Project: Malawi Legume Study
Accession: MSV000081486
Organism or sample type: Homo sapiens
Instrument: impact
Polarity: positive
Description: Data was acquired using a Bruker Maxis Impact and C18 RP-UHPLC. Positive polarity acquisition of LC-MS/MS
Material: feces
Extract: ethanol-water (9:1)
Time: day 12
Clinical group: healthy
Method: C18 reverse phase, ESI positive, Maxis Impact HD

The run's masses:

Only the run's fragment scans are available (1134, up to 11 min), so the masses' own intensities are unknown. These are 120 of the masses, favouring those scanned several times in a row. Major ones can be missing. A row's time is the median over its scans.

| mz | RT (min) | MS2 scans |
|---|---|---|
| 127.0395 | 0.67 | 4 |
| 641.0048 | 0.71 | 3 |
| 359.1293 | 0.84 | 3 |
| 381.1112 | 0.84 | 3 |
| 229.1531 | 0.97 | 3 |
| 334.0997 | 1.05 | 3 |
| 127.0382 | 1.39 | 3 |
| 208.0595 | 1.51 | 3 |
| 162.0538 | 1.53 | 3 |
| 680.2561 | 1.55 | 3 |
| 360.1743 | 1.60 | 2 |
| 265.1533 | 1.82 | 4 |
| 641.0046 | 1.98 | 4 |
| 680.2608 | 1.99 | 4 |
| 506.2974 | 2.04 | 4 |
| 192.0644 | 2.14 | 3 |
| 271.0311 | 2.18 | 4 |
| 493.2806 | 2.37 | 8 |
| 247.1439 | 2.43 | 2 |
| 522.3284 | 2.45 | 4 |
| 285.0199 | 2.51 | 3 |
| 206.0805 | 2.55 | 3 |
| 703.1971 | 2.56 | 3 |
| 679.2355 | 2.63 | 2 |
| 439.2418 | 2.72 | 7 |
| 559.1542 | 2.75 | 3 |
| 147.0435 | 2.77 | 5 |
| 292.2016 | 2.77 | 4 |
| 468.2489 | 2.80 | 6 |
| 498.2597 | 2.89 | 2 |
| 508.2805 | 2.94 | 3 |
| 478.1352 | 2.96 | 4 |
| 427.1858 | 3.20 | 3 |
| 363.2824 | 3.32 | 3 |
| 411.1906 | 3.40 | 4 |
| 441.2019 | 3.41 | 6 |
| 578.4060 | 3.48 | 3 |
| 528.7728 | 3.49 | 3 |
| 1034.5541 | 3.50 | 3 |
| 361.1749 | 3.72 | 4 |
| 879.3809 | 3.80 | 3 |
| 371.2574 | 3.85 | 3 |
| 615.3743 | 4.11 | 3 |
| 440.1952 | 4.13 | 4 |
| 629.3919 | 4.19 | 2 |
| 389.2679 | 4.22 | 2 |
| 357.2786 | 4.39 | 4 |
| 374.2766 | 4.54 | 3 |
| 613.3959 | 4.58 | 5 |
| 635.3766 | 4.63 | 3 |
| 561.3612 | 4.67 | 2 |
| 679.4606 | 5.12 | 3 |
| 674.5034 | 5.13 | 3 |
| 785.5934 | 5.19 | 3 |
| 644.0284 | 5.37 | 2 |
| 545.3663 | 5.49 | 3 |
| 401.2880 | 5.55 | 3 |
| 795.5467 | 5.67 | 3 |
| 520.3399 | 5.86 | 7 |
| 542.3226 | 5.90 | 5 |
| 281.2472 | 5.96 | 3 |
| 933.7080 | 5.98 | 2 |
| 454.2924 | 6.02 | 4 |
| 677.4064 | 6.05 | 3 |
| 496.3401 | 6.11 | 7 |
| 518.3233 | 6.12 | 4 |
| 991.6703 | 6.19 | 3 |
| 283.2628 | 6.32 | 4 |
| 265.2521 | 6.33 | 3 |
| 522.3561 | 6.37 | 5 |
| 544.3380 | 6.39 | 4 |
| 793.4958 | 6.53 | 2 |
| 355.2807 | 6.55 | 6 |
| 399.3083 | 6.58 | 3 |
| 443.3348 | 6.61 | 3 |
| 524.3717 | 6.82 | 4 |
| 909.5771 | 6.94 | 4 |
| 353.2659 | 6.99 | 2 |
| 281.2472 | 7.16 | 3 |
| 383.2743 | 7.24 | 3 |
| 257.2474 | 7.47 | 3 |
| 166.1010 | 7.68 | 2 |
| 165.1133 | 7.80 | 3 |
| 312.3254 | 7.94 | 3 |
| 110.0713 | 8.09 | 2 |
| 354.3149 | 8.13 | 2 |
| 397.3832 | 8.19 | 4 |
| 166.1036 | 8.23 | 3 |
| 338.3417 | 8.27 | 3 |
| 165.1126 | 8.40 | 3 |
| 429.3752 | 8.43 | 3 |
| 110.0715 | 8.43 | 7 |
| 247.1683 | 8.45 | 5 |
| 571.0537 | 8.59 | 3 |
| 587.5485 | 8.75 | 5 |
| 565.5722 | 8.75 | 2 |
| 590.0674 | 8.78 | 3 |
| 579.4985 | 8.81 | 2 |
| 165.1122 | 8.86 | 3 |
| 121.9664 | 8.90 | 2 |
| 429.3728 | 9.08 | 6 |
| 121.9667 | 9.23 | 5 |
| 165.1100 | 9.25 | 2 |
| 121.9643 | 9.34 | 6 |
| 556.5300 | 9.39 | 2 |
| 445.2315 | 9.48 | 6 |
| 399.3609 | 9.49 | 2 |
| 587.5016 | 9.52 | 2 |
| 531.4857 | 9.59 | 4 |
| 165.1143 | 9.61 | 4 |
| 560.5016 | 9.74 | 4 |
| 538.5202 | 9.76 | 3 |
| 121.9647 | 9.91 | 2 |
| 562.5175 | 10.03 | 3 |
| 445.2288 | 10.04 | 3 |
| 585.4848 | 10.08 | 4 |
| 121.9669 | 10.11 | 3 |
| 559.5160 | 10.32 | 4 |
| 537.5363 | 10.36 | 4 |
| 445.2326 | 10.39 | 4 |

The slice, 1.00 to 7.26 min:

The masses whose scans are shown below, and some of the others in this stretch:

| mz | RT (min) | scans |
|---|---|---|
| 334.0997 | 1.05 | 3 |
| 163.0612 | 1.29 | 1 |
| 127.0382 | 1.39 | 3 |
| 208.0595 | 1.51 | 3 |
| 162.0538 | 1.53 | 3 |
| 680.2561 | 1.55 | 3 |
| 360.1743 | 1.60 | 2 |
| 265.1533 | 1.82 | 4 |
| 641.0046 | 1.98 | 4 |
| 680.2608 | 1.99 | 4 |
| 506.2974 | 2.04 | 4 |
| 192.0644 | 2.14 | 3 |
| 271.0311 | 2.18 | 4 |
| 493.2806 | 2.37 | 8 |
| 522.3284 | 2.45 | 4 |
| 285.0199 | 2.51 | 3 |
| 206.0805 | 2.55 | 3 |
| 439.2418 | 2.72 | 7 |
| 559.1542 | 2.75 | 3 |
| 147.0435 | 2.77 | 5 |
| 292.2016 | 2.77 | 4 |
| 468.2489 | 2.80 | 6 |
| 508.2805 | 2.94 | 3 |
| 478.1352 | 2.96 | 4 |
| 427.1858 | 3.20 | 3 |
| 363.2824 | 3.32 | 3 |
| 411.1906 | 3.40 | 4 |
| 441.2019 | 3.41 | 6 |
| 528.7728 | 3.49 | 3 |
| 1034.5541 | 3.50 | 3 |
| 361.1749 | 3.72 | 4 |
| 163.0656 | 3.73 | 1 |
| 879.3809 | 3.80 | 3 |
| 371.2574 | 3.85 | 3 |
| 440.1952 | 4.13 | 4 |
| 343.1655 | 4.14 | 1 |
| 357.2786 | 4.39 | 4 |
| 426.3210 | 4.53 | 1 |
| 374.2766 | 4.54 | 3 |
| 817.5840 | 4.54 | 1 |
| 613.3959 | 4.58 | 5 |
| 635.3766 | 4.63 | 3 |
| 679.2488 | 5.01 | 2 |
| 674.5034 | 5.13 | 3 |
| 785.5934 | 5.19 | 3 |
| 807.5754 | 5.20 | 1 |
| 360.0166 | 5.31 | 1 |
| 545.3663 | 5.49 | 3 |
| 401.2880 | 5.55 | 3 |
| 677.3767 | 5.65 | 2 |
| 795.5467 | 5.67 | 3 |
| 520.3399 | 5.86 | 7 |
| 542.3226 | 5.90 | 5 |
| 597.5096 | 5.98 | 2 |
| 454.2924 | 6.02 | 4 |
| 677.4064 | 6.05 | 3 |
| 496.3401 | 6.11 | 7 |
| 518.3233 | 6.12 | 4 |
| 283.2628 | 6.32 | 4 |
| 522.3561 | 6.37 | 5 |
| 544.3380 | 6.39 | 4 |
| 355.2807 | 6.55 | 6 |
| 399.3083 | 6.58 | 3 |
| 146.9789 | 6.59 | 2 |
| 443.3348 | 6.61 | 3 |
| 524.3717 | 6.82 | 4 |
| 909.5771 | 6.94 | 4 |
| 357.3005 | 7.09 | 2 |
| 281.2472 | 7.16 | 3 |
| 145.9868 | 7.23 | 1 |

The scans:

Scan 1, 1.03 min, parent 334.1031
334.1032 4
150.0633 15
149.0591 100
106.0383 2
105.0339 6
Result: Candidate ion formulas, none certain: C15H16N3O6+ 0.71. The first would be C15H15N3O6 as [M+H]+.

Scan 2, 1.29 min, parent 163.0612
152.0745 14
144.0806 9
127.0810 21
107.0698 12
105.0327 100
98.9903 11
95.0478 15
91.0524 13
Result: Likely formula C7H6N4O ([M+H]+, ion C7H7N4O+).

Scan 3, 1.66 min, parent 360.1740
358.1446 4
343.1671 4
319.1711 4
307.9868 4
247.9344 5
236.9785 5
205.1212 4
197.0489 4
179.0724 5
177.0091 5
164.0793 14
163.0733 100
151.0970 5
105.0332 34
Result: Candidate ion formulas, none certain: C19H26N3O2S+ 0.12.

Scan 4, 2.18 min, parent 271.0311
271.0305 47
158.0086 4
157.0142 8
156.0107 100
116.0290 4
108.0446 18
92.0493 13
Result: [M+H]+, C9H10N4O2S2, Cc1nnc(NS(=O)(=O)c2ccc(N)cc2)s1, sulfamethizole [level 2]

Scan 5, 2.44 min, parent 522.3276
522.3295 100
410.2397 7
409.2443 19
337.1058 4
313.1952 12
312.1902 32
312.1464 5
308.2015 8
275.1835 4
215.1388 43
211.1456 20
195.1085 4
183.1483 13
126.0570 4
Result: Likely formula C26H43N5O6 ([M+H]+, ion C26H44N5O6+). Confidence 0.94. Likely class: Polypeptides.
Chance of each structure for C26H43N5O6 [M+H]+:
  CCC(C)C(N)C(=O)N1CCCC1C(=O)N1CCCC1C(=O)N1CCCC1C(=O)NC(C(=O)O)C(C)C (in silico), p=0.08
  CC(C)CC(N)C(=O)N1CCCC1C(=O)N1CCCC1C(=O)N1CCCC1C(=O)NC(C(=O)O)C(C)C (in silico), p=0.08
  something else, p=0.84

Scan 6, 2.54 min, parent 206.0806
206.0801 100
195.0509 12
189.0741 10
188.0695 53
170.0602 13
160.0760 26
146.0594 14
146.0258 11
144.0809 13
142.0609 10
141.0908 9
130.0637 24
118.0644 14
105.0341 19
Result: The ion is C11H12NO3+. Confidence 0.98.
Chance of each structure for C11H11NO3 [M+H]+:
  Indolelactic acid, O=C(O)C(O)Cc1c[nH]c2ccccc12, p=0.44
  3-Indolehydracrylic acid, O=C(O)CC(O)c1c[nH]c2ccccc12, p=0.03
  something else, p=0.53

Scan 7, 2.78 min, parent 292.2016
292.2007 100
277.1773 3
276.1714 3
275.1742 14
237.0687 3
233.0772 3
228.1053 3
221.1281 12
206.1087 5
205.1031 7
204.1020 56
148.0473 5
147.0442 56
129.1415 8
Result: The ion is C16H26N3O2+. May be an in-source fragment. Confidence 1.00.

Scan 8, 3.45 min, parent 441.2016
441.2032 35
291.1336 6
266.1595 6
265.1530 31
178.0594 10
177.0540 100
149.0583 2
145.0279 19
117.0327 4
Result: Level 2: Diferuloyl putrescine | C24H28N2O6 | [M+H]+ | COc1cc(C=CC(=O)NCCCCNC(=O)C=Cc2ccc(O)c(OC)c2)ccc1O

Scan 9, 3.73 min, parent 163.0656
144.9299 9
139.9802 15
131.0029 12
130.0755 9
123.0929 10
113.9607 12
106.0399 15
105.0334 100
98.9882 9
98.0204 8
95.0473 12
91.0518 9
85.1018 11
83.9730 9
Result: Not annotated.

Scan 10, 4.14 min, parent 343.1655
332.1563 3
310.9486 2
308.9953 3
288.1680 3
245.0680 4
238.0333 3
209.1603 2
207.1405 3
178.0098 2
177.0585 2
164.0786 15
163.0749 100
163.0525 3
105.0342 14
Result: The ion is C19H23N2O4+. May be an in-source fragment. Confidence 0.96.

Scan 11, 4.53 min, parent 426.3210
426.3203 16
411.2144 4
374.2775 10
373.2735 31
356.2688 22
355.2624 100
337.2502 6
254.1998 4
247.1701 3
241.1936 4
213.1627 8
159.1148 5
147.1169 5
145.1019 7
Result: cholic acid, CC(CCC(=O)O)C1CCC2C3C(O)CC4CC(O)CCC4(C)C3CC(O)C12C or a close isomer (C24H40O5, [M+NH4]+). Confidence 0.95.
Chance of each structure for C24H40O5 [M+NH4]+:
  cholic acid, CC(CCC(=O)O)C1CCC2C3C(O)CC4CC(O)CCC4(C)C3CC(O)C12C, p=0.44
  Muricholic acid, CC(CCC(=O)O)C1CCC2C3C(O)C(O)C4CC(O)CCC4(C)C3CCC12C, p=0.10
  CC(CCC(=O)O)C1C(O)CC2C3C(O)CC4CCCCC4(C)C3CC(O)C21C, p=0.07
  CC(CCC(=O)O)C1CC(O)C2C3CCC4CC(O)CCC4(C)C3C(O)CC12C, p=0.05
  1,3,12-Trihydroxycholan-24-oic acid, CC(CCC(=O)O)C1CCC2C3CCC4CC(O)CC(O)C4(C)C3CC(O)C12C, p=0.04
  something else, p=0.30

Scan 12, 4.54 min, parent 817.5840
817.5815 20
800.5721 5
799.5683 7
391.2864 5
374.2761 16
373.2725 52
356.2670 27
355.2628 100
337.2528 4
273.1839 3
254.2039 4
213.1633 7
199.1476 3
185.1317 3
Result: Appears at about the same time as scan 11, and the two masses fit one molecule, C24H40O5, as [M+NH4]+ there and [2M+H]+ here. The ion is then C48H81O10+.

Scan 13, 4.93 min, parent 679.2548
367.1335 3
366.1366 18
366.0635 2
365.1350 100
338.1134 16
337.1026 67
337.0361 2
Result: Candidate ion formulas, none certain: C28H43N2O17+ 0.23.

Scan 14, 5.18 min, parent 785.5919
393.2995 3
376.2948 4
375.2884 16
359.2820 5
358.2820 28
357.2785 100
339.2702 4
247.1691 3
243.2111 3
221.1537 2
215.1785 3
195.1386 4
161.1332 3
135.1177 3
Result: The ion is C48H81O8+. Confidence 1.00.

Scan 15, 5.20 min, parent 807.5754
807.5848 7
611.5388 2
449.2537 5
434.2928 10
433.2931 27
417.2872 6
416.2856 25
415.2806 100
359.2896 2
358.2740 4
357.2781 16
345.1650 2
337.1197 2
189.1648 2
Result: The ion is C48H80NaO8+. Confidence 0.97. Likely class: Steroids and steroid derivatives.

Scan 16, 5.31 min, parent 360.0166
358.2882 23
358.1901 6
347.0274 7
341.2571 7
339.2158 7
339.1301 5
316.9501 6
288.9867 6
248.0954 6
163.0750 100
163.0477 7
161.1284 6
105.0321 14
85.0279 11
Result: Fragments with one fitting formula: 85.0279 C4H5O2+.

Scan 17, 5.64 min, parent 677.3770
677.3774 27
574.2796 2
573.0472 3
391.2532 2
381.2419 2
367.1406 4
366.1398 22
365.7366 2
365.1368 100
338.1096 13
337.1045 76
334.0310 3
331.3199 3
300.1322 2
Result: Candidate ion formulas, none certain: C37H54N2NaO8+ 0.11.

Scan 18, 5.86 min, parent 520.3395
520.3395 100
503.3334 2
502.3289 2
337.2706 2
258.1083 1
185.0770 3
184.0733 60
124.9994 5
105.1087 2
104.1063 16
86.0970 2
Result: Fragments are those of a lysophosphatidylcholine. Mass fits LPC 18:2, C26H50NO7P, as [M+H]+.

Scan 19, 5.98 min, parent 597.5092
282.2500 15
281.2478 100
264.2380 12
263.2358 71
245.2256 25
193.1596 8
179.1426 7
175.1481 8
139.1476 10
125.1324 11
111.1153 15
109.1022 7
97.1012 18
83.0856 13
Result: The ion is C36H69O6+. Confidence 0.99. Likely class: Fatty Acyls.

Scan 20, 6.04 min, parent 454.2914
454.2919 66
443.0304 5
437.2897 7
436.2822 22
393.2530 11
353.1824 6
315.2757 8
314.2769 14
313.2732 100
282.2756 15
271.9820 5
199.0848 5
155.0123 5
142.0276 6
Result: Level 3: LPE 16:0 | C21H44NO7P | [M+H]+.

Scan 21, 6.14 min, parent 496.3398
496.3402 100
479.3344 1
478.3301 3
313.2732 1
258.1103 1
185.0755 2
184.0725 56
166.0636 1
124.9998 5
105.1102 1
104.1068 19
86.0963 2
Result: Lipid: LPC 16:0 (C24H50NO7P, [M+H]+). Branching and the place of the chain on the backbone are not determined.

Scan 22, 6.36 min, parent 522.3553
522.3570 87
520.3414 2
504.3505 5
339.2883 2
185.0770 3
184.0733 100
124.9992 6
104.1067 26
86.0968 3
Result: Lipid: LPC 18:1 (C26H52NO7P, [M+H]+).

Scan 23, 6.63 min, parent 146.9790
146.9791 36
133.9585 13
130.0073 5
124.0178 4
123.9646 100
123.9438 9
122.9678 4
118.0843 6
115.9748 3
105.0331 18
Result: Likely inorganic or metal-containing ion. Confidence 0.80.

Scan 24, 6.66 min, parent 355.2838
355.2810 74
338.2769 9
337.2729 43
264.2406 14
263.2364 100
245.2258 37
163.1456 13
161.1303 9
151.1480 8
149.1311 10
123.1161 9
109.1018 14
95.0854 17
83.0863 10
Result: Lipid MG 18:2 (C21H38O4, [M+H]+), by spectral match.

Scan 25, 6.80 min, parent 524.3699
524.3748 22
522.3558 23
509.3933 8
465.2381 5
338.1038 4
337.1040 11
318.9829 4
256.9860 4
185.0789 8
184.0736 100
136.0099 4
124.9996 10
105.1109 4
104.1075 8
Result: Fragments are those of a lysophosphatidylcholine. Mass fits LPC 18:0, C26H54NO7P, as [M+H]+. Branching and the place of the chain on the backbone are not determined.

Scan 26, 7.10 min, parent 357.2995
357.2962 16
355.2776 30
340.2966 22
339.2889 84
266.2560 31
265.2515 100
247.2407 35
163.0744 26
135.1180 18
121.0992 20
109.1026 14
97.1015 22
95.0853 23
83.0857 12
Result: Likely formula C21H40O4 ([M+H]+, ion C21H41O4+). Confidence 0.96.

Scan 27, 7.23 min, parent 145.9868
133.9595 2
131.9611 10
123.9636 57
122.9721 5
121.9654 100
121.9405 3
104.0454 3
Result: Likely inorganic or metal-containing ion. Confidence 0.80.

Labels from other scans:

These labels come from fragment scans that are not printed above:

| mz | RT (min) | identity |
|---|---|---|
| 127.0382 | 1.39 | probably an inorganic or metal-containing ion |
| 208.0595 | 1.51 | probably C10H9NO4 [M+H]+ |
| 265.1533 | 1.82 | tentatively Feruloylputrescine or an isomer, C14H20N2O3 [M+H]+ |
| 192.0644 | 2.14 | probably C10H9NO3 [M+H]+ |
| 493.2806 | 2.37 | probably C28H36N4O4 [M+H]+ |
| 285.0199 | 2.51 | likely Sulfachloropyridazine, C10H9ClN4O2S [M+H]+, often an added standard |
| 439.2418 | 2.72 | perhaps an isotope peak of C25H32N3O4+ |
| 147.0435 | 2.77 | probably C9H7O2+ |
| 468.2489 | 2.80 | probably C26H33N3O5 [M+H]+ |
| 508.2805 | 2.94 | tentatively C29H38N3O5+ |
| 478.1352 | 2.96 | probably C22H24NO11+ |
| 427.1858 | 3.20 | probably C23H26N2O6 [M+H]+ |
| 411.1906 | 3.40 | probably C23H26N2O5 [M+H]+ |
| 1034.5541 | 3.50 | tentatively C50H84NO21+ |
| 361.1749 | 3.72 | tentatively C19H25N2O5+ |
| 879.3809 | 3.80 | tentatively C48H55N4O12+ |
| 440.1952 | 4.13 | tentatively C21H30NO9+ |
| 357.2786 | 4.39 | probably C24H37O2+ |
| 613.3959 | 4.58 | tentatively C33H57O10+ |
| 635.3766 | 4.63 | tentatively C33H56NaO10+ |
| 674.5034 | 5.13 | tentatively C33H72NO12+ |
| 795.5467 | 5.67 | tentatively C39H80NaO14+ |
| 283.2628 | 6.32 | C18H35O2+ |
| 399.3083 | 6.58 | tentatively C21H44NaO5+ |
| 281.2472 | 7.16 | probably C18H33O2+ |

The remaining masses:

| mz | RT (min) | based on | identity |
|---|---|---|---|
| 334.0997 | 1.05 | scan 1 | unassigned |
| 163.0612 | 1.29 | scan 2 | probably C7H6N4O [M+H]+ |
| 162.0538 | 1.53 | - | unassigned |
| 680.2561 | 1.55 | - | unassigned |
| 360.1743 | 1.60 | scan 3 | unassigned |
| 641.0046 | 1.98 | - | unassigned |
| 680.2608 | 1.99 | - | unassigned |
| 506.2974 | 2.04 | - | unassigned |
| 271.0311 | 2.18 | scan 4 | putatively sulfamethizole, C9H10N4O2S2 [M+H]+, often an added standard |
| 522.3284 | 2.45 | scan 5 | probably C26H43N5O6 [M+H]+ |
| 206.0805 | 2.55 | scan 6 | C11H12NO3+ |
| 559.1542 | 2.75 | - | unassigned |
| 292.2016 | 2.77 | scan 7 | C16H26N3O2+ |
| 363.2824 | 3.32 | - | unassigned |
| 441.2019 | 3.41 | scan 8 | putatively Diferuloyl putrescine, C24H28N2O6 [M+H]+ |
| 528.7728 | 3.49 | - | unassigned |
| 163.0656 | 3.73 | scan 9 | unassigned |
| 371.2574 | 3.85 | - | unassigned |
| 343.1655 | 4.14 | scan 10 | probably C19H23N2O4+ |
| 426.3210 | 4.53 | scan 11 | cholic acid or an isomer, C24H40O5 [M+NH4]+ |
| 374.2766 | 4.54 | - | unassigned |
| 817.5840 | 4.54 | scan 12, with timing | probably [2M+H]+ of the molecule that gives 426.3210 (cholic acid or an isomer) |
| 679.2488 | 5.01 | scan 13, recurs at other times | unassigned (perhaps background, or a peak's tail) |
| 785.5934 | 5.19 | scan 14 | C48H81O8+ |
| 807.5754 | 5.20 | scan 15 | C48H80NaO8+ |
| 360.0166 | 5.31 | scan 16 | unassigned |
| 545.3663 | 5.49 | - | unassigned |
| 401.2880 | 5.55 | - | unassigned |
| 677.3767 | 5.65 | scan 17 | unassigned |
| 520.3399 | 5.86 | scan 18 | LPC 18:2, C26H50NO7P [M+H]+ |
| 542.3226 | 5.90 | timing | probably [M+Na]+ of the molecule that gives 520.3399 (LPC 18:2) |
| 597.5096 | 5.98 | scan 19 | C36H69O6+ |
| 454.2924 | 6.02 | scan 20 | LPE 16:0, C21H44NO7P [M+H]+ |
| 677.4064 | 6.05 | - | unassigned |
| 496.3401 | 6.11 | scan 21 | LPC 16:0, C24H50NO7P [M+H]+ |
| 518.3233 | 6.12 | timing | probably [M+Na]+ of the molecule that gives 496.3401 (LPC 16:0) |
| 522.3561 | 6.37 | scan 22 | LPC 18:1, C26H52NO7P [M+H]+ |
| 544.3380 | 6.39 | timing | probably [M+Na]+ of the molecule that gives 522.3561 (LPC 18:1) |
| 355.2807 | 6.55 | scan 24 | putatively MG 18:2, C21H38O4 [M+H]+ |
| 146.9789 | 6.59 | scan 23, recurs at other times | probably an inorganic or metal-containing ion (perhaps background, or a peak's tail) |
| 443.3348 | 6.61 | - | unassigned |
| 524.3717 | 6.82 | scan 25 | LPC 18:0, C26H54NO7P [M+H]+ |
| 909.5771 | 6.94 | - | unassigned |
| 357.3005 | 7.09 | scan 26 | probably C21H40O4 [M+H]+ |
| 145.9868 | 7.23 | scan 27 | probably an inorganic or metal-containing ion |

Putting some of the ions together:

- At 4.53 min, 2 masses probably come from one molecule, cholic acid or an isomer (C24H40O5): 426.3210 [M+NH4]+ and 817.5840 [2M+H]+.
- At 5.86 min, 2 masses probably come from one molecule, LPC 18:2 (C26H50NO7P): 520.3399 [M+H]+ and 542.3226 [M+Na]+.
- At 6.11 min, 2 masses probably come from one molecule, LPC 16:0 (C24H50NO7P): 496.3401 [M+H]+ and 518.3233 [M+Na]+.
- At 6.37 min, 2 masses probably come from one molecule, LPC 18:1 (C26H52NO7P): 522.3561 [M+H]+ and 544.3380 [M+Na]+.